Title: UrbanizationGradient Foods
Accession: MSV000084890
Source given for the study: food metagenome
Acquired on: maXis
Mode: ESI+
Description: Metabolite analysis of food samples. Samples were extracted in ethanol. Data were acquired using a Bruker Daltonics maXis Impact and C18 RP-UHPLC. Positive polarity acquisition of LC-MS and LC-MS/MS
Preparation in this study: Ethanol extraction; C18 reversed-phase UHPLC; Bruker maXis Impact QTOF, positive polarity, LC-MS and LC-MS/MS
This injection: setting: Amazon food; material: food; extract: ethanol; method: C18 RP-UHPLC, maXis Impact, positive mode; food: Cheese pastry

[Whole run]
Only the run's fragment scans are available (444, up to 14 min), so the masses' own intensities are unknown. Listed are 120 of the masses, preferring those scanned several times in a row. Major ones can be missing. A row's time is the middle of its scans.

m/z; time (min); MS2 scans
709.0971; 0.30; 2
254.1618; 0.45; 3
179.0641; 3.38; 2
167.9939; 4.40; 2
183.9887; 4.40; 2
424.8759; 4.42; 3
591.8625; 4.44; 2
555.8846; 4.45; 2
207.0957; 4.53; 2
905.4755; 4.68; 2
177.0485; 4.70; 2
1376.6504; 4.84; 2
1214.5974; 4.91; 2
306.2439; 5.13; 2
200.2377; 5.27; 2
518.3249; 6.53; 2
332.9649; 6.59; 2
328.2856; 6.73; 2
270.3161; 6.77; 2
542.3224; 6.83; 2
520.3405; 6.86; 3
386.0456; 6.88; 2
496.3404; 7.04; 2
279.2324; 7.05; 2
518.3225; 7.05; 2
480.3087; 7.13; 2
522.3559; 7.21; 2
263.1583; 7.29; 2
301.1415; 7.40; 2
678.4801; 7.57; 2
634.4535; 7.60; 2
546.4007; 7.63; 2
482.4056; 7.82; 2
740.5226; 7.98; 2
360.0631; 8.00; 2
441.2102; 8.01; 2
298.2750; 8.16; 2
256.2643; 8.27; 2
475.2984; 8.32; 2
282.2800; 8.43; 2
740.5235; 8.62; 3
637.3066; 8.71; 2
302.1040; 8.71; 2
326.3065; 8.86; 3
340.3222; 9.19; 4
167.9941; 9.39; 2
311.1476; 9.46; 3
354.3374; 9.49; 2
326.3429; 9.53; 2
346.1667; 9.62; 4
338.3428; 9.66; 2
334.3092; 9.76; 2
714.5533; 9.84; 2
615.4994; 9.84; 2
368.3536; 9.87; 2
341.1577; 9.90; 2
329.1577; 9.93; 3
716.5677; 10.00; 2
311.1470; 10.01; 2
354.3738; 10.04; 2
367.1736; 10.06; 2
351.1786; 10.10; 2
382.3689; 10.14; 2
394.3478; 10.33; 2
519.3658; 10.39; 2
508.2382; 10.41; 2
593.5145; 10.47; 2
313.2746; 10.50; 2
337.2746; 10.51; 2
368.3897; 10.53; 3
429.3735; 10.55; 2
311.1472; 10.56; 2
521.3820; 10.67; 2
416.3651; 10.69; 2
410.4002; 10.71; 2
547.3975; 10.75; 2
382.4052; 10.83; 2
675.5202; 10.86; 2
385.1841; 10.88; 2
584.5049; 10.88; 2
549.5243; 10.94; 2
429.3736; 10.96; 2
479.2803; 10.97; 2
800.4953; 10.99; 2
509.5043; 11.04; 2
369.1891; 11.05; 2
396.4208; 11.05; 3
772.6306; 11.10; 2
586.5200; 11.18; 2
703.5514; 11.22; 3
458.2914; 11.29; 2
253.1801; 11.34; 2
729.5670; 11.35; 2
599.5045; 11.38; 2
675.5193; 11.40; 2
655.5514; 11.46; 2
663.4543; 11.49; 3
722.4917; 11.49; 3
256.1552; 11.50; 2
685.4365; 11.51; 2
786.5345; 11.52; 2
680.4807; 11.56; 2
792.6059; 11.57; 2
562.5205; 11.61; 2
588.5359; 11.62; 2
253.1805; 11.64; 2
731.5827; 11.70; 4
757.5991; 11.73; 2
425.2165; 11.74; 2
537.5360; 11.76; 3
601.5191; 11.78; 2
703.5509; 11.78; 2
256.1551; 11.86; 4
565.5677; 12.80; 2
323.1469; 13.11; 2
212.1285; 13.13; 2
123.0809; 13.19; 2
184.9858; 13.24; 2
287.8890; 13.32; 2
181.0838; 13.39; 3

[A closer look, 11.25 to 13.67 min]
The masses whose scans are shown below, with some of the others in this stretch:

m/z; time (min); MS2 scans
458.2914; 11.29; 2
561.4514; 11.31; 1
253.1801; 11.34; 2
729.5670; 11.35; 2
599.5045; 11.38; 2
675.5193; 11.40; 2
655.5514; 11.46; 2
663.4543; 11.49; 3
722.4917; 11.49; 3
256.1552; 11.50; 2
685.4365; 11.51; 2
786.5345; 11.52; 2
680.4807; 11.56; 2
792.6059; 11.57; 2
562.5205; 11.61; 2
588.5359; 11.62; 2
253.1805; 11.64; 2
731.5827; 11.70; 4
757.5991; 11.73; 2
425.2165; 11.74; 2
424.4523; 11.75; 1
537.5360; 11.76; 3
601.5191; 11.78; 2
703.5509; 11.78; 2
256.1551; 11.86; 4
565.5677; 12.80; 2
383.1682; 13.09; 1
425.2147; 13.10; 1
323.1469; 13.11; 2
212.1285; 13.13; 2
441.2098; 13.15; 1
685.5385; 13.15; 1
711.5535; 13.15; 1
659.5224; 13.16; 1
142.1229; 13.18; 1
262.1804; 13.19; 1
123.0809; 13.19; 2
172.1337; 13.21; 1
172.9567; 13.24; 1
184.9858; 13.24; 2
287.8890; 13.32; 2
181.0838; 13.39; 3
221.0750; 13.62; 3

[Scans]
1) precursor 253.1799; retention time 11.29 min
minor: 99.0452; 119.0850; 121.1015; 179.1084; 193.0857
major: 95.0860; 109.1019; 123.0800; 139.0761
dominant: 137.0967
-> Ion C15H25O3+, likely [M+H]+ of C15H24O3; structure open. Confidence 0.89.
Assigned peaks: m/z 95.0860 C7H11+ (loss of C8H14O3); m/z 99.0452 C5H7O2+ (loss of C10H18O); m/z 109.1019 C8H13+ (loss of C7H12O3); m/z 119.0850 C9H11+ (loss of C6H14O3); m/z 121.1015 C9H13+ (loss of C6H12O3); m/z 137.0967 C9H13O+ (loss of C6H12O2); m/z 139.0761 C8H11O2+ (loss of C7H14O)

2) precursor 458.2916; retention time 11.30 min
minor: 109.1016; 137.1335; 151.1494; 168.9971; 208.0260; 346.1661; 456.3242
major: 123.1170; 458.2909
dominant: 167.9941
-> Best ion formula, uncertain: C27H40NO5+. The call may need more than this one scan. Confidence 0.59.
Assigned peaks: m/z 109.1016 C8H13+; m/z 123.1170 C9H15+; m/z 137.1335 C10H17+; m/z 151.1494 C11H19+; m/z 346.1661 C19H24NO5+ (loss of C8H16); m/z 458.2909 precursor

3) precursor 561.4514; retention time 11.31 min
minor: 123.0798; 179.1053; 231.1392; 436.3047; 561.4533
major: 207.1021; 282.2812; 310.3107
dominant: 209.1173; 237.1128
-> Unknown.

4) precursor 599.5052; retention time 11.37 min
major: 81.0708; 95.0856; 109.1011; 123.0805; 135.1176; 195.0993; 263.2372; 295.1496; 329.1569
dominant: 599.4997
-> Small ions: 135.1176 C10H15+, 109.1011 C8H13+, 95.0856 C7H11+, 81.0708 C6H9+.

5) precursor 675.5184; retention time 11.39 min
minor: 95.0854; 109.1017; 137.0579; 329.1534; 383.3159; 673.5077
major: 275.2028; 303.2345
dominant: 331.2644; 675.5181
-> Small ions: 109.1017 C8H13+, 95.0854 C7H11+.

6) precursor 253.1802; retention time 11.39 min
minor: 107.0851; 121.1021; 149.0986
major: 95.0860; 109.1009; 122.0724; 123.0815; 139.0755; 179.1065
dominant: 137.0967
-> Ion C15H25O3+, likely [M+H]+ of C15H24O3; structure open. Confidence 0.88.
Assigned peaks: m/z 95.0860 C7H11+ (loss of C8H14O3); m/z 107.0851 C8H11+ (loss of C7H14O3); m/z 109.1009 C8H13+ (loss of C7H12O3); m/z 121.1021 C9H13+ (loss of C6H12O3); m/z 122.0724 C8H10O+•; m/z 137.0967 C9H13O+ (loss of C6H12O2); m/z 139.0755 C8H11O2+ (loss of C7H14O); m/z 179.1065 C11H15O2+ (loss of C4H10O)

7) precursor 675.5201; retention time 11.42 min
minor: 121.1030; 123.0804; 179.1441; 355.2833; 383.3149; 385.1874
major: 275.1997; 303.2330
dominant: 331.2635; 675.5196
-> Unassigned.

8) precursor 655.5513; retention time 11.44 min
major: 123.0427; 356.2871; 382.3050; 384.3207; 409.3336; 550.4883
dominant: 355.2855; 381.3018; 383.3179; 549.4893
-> Best ion formula, uncertain: C39H75O7+.
Assigned peaks: m/z 355.2855 C21H39O4+; m/z 381.3018 C23H41O4+; m/z 383.3179 C23H43O4+; m/z 409.3336 C25H45O4+; m/z 549.4893 C35H65O4+ (loss of C4H10O3)

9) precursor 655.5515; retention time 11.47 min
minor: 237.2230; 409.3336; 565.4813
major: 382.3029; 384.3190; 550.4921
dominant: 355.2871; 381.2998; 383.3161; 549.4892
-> Best ion formula, uncertain: C39H75O7+.
Assigned peaks: m/z 237.2230 C16H29O+; m/z 381.2998 C23H41O4+; m/z 383.3161 C23H43O4+; m/z 409.3336 C25H45O4+; m/z 549.4892 C35H65O4+ (loss of C4H10O3)

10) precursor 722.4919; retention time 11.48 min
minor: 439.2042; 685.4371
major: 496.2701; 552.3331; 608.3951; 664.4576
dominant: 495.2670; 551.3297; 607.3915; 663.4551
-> Unknown.

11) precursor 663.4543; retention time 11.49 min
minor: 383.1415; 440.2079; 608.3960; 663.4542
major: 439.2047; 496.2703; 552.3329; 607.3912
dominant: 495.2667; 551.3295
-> C42H63O4P, seen as [M+H]+. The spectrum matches Tris(2,4-di-tert-butylphenyl)phosphate, CC(C)(C)c1ccc(OP(=O)(Oc2ccc(C(C)(C)C)cc2C(C)(C)C)Oc2ccc(C(C)(C)C)cc2C(C)(C)C)c(C(C)(C)C)c1 (MSI level 2). Belongs to Organic acids and derivatives / Organic phosphoric acids and derivatives.
Assigned peaks: m/z 383.1415 C22H24O4P+; m/z 439.2047 C26H32O4P+; m/z 495.2667 C30H40O4P+ (loss of C12H24); m/z 551.3295 C34H48O4P+ (loss of C8H16); m/z 607.3912 C38H56O4P+ (loss of C4H8); m/z 663.4542 precursor

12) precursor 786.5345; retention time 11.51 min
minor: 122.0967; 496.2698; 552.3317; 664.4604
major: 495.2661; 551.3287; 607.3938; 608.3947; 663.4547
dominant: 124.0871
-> Small ions: 124.0871 C6H10N3+, 122.0967 C8H12N+.

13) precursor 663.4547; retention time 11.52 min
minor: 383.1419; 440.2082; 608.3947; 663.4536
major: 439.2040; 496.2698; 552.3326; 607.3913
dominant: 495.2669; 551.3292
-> [M+H]+ of Tris(2,4-di-tert-butylphenyl)phosphate (C42H63O4P); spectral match. CC(C)(C)c1ccc(OP(=O)(Oc2ccc(C(C)(C)C)cc2C(C)(C)C)Oc2ccc(C(C)(C)C)cc2C(C)(C)C)c(C(C)(C)C)c1. (Organic phosphoric acids and derivatives).
Assigned peaks: m/z 383.1419 C22H24O4P+; m/z 439.2040 C26H32O4P+; m/z 495.2669 C30H40O4P+ (loss of C12H24); m/z 551.3292 C34H48O4P+ (loss of C8H16); m/z 607.3913 C38H56O4P+ (loss of C4H8); m/z 663.4536 precursor

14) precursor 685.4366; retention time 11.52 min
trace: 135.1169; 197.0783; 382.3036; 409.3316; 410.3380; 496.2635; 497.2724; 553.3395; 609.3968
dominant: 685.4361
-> Elutes with scan 11, and together they fit one molecule, C42H63O4P, as [M+H]+ there and [M+Na]+ here. That would make the ion C42H63NaO4P+.

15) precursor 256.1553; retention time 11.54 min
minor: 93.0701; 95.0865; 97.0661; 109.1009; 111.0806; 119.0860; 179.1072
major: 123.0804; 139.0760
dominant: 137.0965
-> Composition C13H22NO4+; not identified further. Confidence 0.97.
Assigned peaks: m/z 93.0701 C7H9+ (loss of C6H13NO4); m/z 95.0865 C7H11+ (loss of C6H11NO4); m/z 109.1009 C8H13+ (loss of C5H9NO4); m/z 111.0806 C7H11O+ (loss of C6H11NO3); m/z 119.0860 C9H11+ (loss of C4H11NO4); m/z 137.0965 C9H13O+ (loss of C4H9NO3); m/z 139.0760 C8H11O2+ (loss of C5H11NO2); m/z 179.1072 C11H15O2+ (loss of C2H7NO2)

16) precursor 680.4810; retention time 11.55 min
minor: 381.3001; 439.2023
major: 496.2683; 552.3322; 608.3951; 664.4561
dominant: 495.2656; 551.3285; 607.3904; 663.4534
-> Elutes with scan 11, and the two masses fit one molecule, C42H63O4P, as [M+H]+ there and [M+NH4]+ here. Likely Tris(2,4-di-tert-butylphenyl)phosphate, CC(C)(C)c1ccc(OP(=O)(Oc2ccc(C(C)(C)C)cc2C(C)(C)C)Oc2ccc(C(C)(C)C)cc2C(C)(C)C)c(C(C)(C)C)c1 (C42H63O4P, [M+NH4]+). Confidence 0.79. Likely class: Organic phosphoric acids and derivatives.
Assigned peaks: m/z 495.2656 C30H40O4P+ (loss of C12H27N); m/z 551.3285 C34H48O4P+ (loss of C8H19N); m/z 607.3904 C38H56O4P+ (loss of C4H11N); m/z 663.4534 C42H64O4P+ (loss of NH3)
Possible structures for C42H63O4P [M+NH4]+ (probability): 79% Tris(2,4-di-tert-butylphenyl)phosphate, CC(C)(C)c1ccc(OP(=O)(Oc2ccc(C(C)(C)C)cc2C(C)(C)C)Oc2ccc(C(C)(C)C)cc2C(C)(C)C)c(C(C)(C)C)c1; 21% something else

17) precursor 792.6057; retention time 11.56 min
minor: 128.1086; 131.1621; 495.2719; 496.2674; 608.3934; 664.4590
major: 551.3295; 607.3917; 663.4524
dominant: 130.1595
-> Small ions: 130.1595 C8H20N+.

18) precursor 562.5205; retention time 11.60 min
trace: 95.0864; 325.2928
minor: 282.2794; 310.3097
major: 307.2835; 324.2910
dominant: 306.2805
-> Ion C36H68NO3+, likely [M+H]+ of C36H67NO3; structure open. Confidence 0.71.
Assigned peaks: m/z 95.0864 C7H11+; m/z 282.2794 C18H36NO+; m/z 306.2805 C20H36NO+; m/z 324.2910 C20H38NO2+
Possible structures for C36H67NO3 [M+H]+ (probability): 15% CCCCCC=CCC=CCCCCCCCC(=O)NCCOC(=O)CCCCCCCCCCCCCCC (in silico); 3% 2-(hexadecanoylamino)ethyl (9Z,12Z)-octadeca-9,12-dienoate, CCCCCC=CCC=CCCCCCCCC(=O)OCCNC(=O)CCCCCCCCCCCCCCC; 82% something else

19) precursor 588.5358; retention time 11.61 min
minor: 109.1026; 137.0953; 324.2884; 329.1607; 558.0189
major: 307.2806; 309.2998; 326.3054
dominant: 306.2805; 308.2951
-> Tentative formulas, best first: C38H70NO3+ 0.52. The first would be C38H69NO3 as [M+H]+. Assuming C38H70NO3+: peaks explained: 326.3054 C20H40NO2+, 308.2951 C20H38NO+, 306.2805 C20H36NO+.

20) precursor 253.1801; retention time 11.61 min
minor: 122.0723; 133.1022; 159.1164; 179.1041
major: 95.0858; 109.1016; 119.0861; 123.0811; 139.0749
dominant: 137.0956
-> Best ion formula, uncertain: C15H25O3+. The call may need more than this one scan. Confidence 0.64.
Assigned peaks: m/z 95.0858 C7H11+ (loss of C8H14O3); m/z 109.1016 C8H13+ (loss of C7H12O3); m/z 119.0861 C9H11+ (loss of C6H14O3); m/z 122.0723 C8H10O+•; m/z 133.1022 C10H13+ (loss of C5H12O3); m/z 137.0956 C9H13O+ (loss of C6H12O2); m/z 139.0749 C8H11O2+ (loss of C7H14O); m/z 159.1164 C12H15+

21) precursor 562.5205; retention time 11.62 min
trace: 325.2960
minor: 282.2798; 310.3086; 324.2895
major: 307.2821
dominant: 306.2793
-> Ion C36H68NO3+, likely [M+H]+ of C36H67NO3; structure open. Confidence 0.75. Likely class: Fatty Acyls.
Assigned peaks: m/z 282.2798 C18H36NO+; m/z 306.2793 C20H36NO+; m/z 324.2895 C20H38NO2+
Possible structures for C36H67NO3 [M+H]+ (probability): 15% CCCCCC=CCC=CCCCCCCCC(=O)NCCOC(=O)CCCCCCCCCCCCCCC (in silico); 7% N-hexadecanoyl-N-(2-hydroxyethyl)octadeca-9,12-dienamide, CCCCCC=CCC=CCCCCCCCC(=O)N(CCO)C(=O)CCCCCCCCCCCCCCC; 6% 2-(hexadecanoylamino)ethyl (9Z,12Z)-octadeca-9,12-dienoate, CCCCCC=CCC=CCCCCCCCC(=O)OCCNC(=O)CCCCCCCCCCCCCCC; 72% something else

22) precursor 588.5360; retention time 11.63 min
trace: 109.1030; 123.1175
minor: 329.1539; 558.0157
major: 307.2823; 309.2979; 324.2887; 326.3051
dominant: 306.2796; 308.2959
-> Ion C38H70NO3+, likely [M+H]+ of C38H69NO3; structure open. Confidence 0.81.
Assigned peaks: m/z 123.1175 C9H15+; m/z 306.2796 C20H36NO+; m/z 308.2959 C20H38NO+; m/z 326.3051 C20H40NO2+
Possible structures for C38H69NO3 [M+H]+ (probability): 14% CCCCCC=CCC=CCCCCCCCC(=O)NCCOC(=O)CCCCCCCC=CCCCCCCCC (in silico); 86% something else

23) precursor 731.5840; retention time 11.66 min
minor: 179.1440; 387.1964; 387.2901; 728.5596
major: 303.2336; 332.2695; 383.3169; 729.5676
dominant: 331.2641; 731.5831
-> No annotation.

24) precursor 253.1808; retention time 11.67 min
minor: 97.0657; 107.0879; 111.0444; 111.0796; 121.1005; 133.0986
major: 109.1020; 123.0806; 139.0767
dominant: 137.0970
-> Small ions: 137.0970 C9H13O+, 111.0444 C6H7O2+, 109.1020 C8H13+, 97.0657 C6H9O+.

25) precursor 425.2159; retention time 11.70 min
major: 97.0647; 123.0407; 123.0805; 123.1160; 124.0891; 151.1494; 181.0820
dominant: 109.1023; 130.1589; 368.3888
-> Best ion formula, uncertain: C20H34NaO8+. The call may need more than this one scan. Confidence 0.59.
Assigned peaks: m/z 97.0647 C6H9O+; m/z 109.1023 C8H13+; m/z 151.1494 C11H19+

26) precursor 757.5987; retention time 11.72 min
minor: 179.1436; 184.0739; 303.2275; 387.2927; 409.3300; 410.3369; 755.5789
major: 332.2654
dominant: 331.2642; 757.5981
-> Best ion formula, uncertain: C47H81O7+. Confidence 0.60.
Assigned peaks: m/z 179.1436 C12H19O+; m/z 331.2642 C22H35O2+; m/z 757.5981 precursor
Possible structures for C47H80O7 [M+H]+ (probability): 28% CCCCCc1oc(CCCCCCCCCCC(=O)OCC(CO)OC(=O)CCCCCCCCCCc2oc(CCCCC)c(C)c2C)c(C)c1C; 72% something else

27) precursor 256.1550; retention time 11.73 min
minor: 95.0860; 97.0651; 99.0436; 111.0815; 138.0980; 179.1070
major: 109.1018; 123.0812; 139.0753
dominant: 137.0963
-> Composition C13H22NO4+; not identified further. Confidence 0.97.
Assigned peaks: m/z 95.0860 C7H11+ (loss of C6H11NO4); m/z 97.0651 C6H9O+ (loss of C7H13NO3); m/z 99.0436 C5H7O2+ (loss of C8H15NO2); m/z 109.1018 C8H13+ (loss of C5H9NO4); m/z 111.0815 C7H11O+ (loss of C6H11NO3); m/z 137.0963 C9H13O+ (loss of C4H9NO3); m/z 139.0753 C8H11O2+ (loss of C5H11NO2); m/z 179.1070 C11H15O2+ (loss of C2H7NO2)

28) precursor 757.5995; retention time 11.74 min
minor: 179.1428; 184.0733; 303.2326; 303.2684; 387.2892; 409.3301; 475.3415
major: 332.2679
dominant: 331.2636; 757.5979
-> Best ion formula, uncertain: C47H81O7+. Confidence 0.60.
Assigned peaks: m/z 179.1428 C12H19O+; m/z 303.2326 C20H31O2+; m/z 303.2684 C21H35O+; m/z 331.2636 C22H35O2+; m/z 387.2892 C25H39O3+; m/z 475.3415 C29H47O5+; m/z 757.5979 precursor
Possible structures for C47H80O7 [M+H]+ (probability): 28% CCCCCc1oc(CCCCCCCCCCC(=O)OCC(CO)OC(=O)CCCCCCCCCCc2oc(CCCCC)c(C)c2C)c(C)c1C; 72% something else

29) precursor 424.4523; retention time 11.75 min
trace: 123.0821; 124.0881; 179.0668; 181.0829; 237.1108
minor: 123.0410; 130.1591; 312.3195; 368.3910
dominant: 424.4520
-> Best ion formula, uncertain: C28H58NO+.

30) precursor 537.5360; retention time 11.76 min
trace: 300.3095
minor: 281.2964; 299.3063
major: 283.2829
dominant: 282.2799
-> [M+H]+ of C34H68N2O2; a weak lead is N-[2-(hexadecanoylamino)ethyl]hexadecanamide, CCCCCCCCCCCCCCCC(=O)NCCNC(=O)CCCCCCCCCCCCCCC or something close to it. Confidence 0.68. Likely class: Fatty Acyls.
Assigned peaks: m/z 281.2964 C18H37N2+; m/z 282.2799 C18H36NO+; m/z 299.3063 C18H39N2O+

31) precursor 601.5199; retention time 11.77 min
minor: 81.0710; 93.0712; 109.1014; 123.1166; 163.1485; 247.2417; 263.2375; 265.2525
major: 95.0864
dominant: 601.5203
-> Best ion formula, uncertain: C39H69O4+.
Assigned peaks: m/z 81.0710 C6H9+; m/z 95.0864 C7H11+; m/z 109.1014 C8H13+; m/z 123.1166 C9H15+; m/z 163.1485 C12H19+; m/z 247.2417 C18H31+; m/z 263.2375 C18H31O+; m/z 265.2525 C18H33O+; m/z 601.5203 precursor

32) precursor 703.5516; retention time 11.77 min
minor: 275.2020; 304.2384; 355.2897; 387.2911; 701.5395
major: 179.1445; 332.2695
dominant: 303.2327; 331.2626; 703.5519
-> Unknown.

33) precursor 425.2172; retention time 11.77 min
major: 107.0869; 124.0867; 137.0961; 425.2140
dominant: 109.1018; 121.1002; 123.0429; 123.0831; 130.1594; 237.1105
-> Small ions: 130.1594 C8H20N+, 124.0867 C6H10N3+, 109.1018 C8H13+.

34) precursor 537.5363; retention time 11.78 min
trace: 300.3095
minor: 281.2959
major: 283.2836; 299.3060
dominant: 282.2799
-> [M+H]+ of C34H68N2O2; a weak lead is N-[2-(hexadecanoylamino)ethyl]hexadecanamide, CCCCCCCCCCCCCCCC(=O)NCCNC(=O)CCCCCCCCCCCCCCC or something close to it. Confidence 0.68. Likely class: Fatty Acyls.
Assigned peaks: m/z 281.2959 C18H37N2+; m/z 282.2799 C18H36NO+; m/z 299.3060 C18H39N2O+

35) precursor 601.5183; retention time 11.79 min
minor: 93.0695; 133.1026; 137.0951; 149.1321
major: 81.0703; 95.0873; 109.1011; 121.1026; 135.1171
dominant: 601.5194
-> Small ions: 135.1171 C10H15+, 109.1011 C8H13+, 93.0695 C7H9+, 81.0703 C6H9+.

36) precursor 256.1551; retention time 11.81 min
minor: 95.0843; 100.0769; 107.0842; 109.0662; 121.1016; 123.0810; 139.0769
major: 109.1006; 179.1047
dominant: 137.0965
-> Composition C13H22NO4+; not identified further. A better scan would help confirm this. Confidence 0.93.
Assigned peaks: m/z 100.0769 C5H10NO+ (loss of C8H12O3); m/z 109.1006 C8H13+ (loss of C5H9NO4); m/z 121.1016 C9H13+ (loss of C4H9NO4); m/z 137.0965 C9H13O+ (loss of C4H9NO3)

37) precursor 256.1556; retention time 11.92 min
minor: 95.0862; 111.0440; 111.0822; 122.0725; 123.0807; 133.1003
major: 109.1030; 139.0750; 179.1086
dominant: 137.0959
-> Composition C13H22NO4+; not identified further. A better scan would help confirm this. Confidence 0.95.
Assigned peaks: m/z 95.0862 C7H11+ (loss of C6H11NO4); m/z 111.0440 C6H7O2+ (loss of C7H15NO2); m/z 122.0725 C8H10O+•; m/z 137.0959 C9H13O+ (loss of C4H9NO3); m/z 139.0750 C8H11O2+ (loss of C5H11NO2)

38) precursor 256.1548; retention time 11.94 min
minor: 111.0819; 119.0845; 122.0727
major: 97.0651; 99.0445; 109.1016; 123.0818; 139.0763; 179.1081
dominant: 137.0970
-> Composition C13H22NO4+; not identified further. Confidence 0.97.
Assigned peaks: m/z 97.0651 C6H9O+ (loss of C7H13NO3); m/z 99.0445 C5H7O2+ (loss of C8H15NO2); m/z 109.1016 C8H13+ (loss of C5H9NO4); m/z 122.0727 C8H10O+•; m/z 137.0970 C9H13O+ (loss of C4H9NO3); m/z 139.0763 C8H11O2+ (loss of C5H11NO2); m/z 179.1081 C11H15O2+ (loss of C2H7NO2)

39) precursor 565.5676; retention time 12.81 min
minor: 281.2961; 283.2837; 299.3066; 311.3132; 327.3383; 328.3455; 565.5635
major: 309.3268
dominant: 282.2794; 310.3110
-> Likely N-[2-(hexadecanoylamino)ethyl]octadecanamide, CCCCCCCCCCCCCCCCCC(=O)NCCNC(=O)CCCCCCCCCCCCCCC or a close isomer (C36H72N2O2, [M+H]+). Confidence 0.73. Likely class: Fatty Acyls.
Assigned peaks: m/z 281.2961 C18H37N2+; m/z 282.2794 C18H36NO+; m/z 299.3066 C18H39N2O+; m/z 309.3268 C20H41N2+; m/z 310.3110 C20H40NO+; m/z 327.3383 C20H43N2O+; m/z 565.5635 precursor

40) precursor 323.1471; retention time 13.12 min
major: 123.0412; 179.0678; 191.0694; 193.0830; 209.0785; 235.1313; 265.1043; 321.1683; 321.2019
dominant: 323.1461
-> Best ion formula, uncertain: C15H24NaO6+. Confidence 0.73.
Assigned peaks: m/z 179.0678 C8H12NaO3+ (loss of C7H12O3); m/z 191.0694 C9H12NaO3+ (loss of C6H12O3); m/z 209.0785 C9H14NaO4+ (loss of C6H10O2); m/z 235.1313 C12H20NaO3+ (loss of C3H4O3); m/z 265.1043 C12H18NaO5+ (loss of C3H6O); m/z 323.1461 precursor

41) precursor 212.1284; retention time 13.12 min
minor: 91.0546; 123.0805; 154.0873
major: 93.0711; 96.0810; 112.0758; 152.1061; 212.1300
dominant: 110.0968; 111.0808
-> Composition C11H18NO3+; not identified further. Confidence 0.99.
Assigned peaks: m/z 91.0546 C7H7+ (loss of C4H11NO3); m/z 93.0711 C7H9+ (loss of C4H9NO3); m/z 96.0810 C6H10N+ (loss of C5H8O3); m/z 110.0968 C7H12N+ (loss of C4H6O3); m/z 111.0808 C7H11O+ (loss of C4H7NO2); m/z 112.0758 C6H10NO+ (loss of C5H8O2); m/z 154.0873 C8H12NO2+ (loss of C3H6O); m/z 212.1300 precursor

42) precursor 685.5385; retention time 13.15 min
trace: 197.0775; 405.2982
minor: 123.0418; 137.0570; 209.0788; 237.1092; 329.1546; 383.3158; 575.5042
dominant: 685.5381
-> Best ion formula, uncertain: C41H74NaO6+. Confidence 0.55.
Assigned peaks: m/z 137.0570 C6H10NaO2+; m/z 209.0788 C9H14NaO4+; m/z 405.2982 C23H42NaO4+; m/z 685.5381 precursor

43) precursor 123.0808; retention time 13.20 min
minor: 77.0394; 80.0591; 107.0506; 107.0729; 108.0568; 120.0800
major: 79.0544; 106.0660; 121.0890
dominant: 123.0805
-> Precursor loses C2H6O to 77.0394. Small ions: 79.0544 C6H7+, 77.0394 C6H5+.

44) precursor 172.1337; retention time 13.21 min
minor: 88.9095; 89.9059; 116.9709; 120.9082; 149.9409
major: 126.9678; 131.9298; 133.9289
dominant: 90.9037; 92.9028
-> Best ion formula, uncertain: C9H18NO2+. Much of the strong signal is not assigned to this ion.

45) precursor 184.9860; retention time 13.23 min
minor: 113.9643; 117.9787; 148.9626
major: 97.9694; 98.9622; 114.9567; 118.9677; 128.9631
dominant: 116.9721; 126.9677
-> Likely inorganic or metal-containing ion. Confidence 0.80.

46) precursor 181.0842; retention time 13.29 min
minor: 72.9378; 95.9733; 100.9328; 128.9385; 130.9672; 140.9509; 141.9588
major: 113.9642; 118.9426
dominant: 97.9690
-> Likely inorganic or metal-containing ion. Confidence 0.80.

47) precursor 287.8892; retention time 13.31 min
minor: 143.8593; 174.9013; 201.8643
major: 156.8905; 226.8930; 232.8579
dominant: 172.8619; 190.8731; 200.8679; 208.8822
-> Likely inorganic or metal-containing ion. Confidence 0.80.

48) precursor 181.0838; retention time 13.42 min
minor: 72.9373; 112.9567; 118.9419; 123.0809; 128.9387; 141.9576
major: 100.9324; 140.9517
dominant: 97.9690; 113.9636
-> Likely inorganic or metal-containing ion. Confidence 0.80.

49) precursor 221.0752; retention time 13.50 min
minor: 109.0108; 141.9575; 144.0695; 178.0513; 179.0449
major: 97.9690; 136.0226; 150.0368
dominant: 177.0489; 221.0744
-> Likely 2-(4-Morpholinyl)benzothiazole, c1ccc2sc(N3CCOCC3)nc2c1 (C11H12N2OS, [M+H]+). Confidence 0.88. Likely class: Benzothiazoles. A better scan would help confirm this.
Assigned peaks: m/z 97.9690 C3NOS+ (loss of C8H13N); m/z 109.0108 C6H5S+ (loss of C5H8N2O); m/z 136.0226 C7H6NS+ (loss of C4H7NO); m/z 150.0368 C8H8NS+ (loss of C3H5NO); m/z 177.0489 C9H9N2S+ (loss of C2H4O); m/z 221.0744 precursor
Possible structures for C11H12N2OS [M+H]+ (probability): 88% 2-(4-Morpholinyl)benzothiazole, c1ccc2sc(N3CCOCC3)nc2c1; 12% something else

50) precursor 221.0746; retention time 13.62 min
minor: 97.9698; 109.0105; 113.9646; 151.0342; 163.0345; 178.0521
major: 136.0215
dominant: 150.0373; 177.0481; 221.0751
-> [M+H]+ of C11H12N2OS; best candidate, uncertain: 2-(4-Morpholinyl)benzothiazole, c1ccc2sc(N3CCOCC3)nc2c1. Confidence 0.56. Likely class: Benzothiazoles. A better scan would help confirm this.
Assigned peaks: m/z 97.9698 C3NOS+ (loss of C8H13N); m/z 109.0105 C6H5S+ (loss of C5H8N2O); m/z 136.0215 C7H6NS+ (loss of C4H7NO); m/z 150.0373 C8H8NS+ (loss of C3H5NO); m/z 177.0481 C9H9N2S+ (loss of C2H4O); m/z 221.0751 precursor
Possible structures for C11H12N2OS [M+H]+ (probability): 56% 2-(4-Morpholinyl)benzothiazole, c1ccc2sc(N3CCOCC3)nc2c1; 44% something else

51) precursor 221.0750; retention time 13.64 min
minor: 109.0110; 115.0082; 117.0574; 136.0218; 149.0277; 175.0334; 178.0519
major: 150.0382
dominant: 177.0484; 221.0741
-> Likely 2-(4-Morpholinyl)benzothiazole, c1ccc2sc(N3CCOCC3)nc2c1 or a close isomer (C11H12N2OS, [M+H]+). Confidence 0.81. Likely class: Benzothiazoles.
Assigned peaks: m/z 109.0110 C6H5S+ (loss of C5H8N2O); m/z 136.0218 C7H6NS+ (loss of C4H7NO); m/z 150.0382 C8H8NS+ (loss of C3H5NO); m/z 175.0334 C9H7N2S+ (loss of C2H6O); m/z 177.0484 C9H9N2S+ (loss of C2H4O); m/z 221.0741 precursor
Possible structures for C11H12N2OS [M+H]+ (probability): 46% 2-(4-Morpholinyl)benzothiazole, c1ccc2sc(N3CCOCC3)nc2c1; 54% something else

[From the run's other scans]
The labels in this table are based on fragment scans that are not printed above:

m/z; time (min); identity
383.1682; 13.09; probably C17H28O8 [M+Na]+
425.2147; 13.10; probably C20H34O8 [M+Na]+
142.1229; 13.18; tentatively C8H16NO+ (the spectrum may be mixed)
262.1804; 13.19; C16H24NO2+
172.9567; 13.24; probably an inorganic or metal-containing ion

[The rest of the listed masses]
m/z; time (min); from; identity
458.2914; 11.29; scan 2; tentatively C27H40NO5+
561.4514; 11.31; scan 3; unknown
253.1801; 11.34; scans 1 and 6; probably C15H24O3 [M+H]+
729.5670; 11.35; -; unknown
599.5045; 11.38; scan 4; unknown
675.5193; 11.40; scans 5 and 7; unknown
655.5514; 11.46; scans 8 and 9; tentatively C39H75O7+
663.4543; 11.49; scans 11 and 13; putatively Tris(2,4-di-tert-butylphenyl)phosphate, C42H63O4P [M+H]+, usually a lab contaminant
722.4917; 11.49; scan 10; unknown
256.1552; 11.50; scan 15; C13H22NO4+
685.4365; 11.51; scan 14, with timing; probably [M+Na]+ of the molecule that gives 663.4543 (putatively Tris(2,4-di-tert-butylphenyl)phosphate), usually a lab contaminant
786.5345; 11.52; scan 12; unknown
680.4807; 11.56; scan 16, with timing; probably [M+NH4]+ of the molecule that gives 663.4543 (putatively Tris(2,4-di-tert-butylphenyl)phosphate), usually a lab contaminant
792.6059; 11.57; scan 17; unknown
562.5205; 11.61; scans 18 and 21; probably C36H67NO3 [M+H]+
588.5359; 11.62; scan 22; probably C38H69NO3 [M+H]+
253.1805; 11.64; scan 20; tentatively C15H25O3+
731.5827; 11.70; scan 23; unknown
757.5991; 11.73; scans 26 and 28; tentatively C47H81O7+
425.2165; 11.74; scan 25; tentatively C20H34NaO8+
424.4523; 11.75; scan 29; tentatively C28H58NO+
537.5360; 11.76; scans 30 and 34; tentatively N-[2-(hexadecanoylamino)ethyl]hexadecanamide or an isomer, C34H68N2O2 [M+H]+, usually a lab contaminant
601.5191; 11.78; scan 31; tentatively C39H69O4+
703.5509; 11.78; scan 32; unknown
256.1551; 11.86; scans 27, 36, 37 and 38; C13H22NO4+
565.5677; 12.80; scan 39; likely N-[2-(hexadecanoylamino)ethyl]octadecanamide or an isomer, C36H72N2O2 [M+H]+, usually a lab contaminant
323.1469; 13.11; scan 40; tentatively C15H24NaO6+
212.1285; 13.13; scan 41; C11H18NO3+
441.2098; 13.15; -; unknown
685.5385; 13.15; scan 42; tentatively C41H74NaO6+
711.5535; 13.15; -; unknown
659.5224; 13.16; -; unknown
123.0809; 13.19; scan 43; unknown
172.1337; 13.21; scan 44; tentatively C9H18NO2+ (the spectrum may be mixed)
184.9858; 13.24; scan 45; probably an inorganic or metal-containing ion
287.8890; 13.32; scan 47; probably an inorganic or metal-containing ion
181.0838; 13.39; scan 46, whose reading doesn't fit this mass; unknown
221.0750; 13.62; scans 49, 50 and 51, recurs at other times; likely 2-(4-Morpholinyl)benzothiazole, C11H12N2OS [M+H]+, usually a lab contaminant (perhaps background, or a peak's tail)

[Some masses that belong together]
- At 11.49 min, 3 masses probably come from one molecule, putatively Tris(2,4-di-tert-butylphenyl)phosphate (C42H63O4P), usually a lab contaminant: 663.4543 [M+H]+, 685.4365 [M+Na]+ and 680.4807 [M+NH4]+.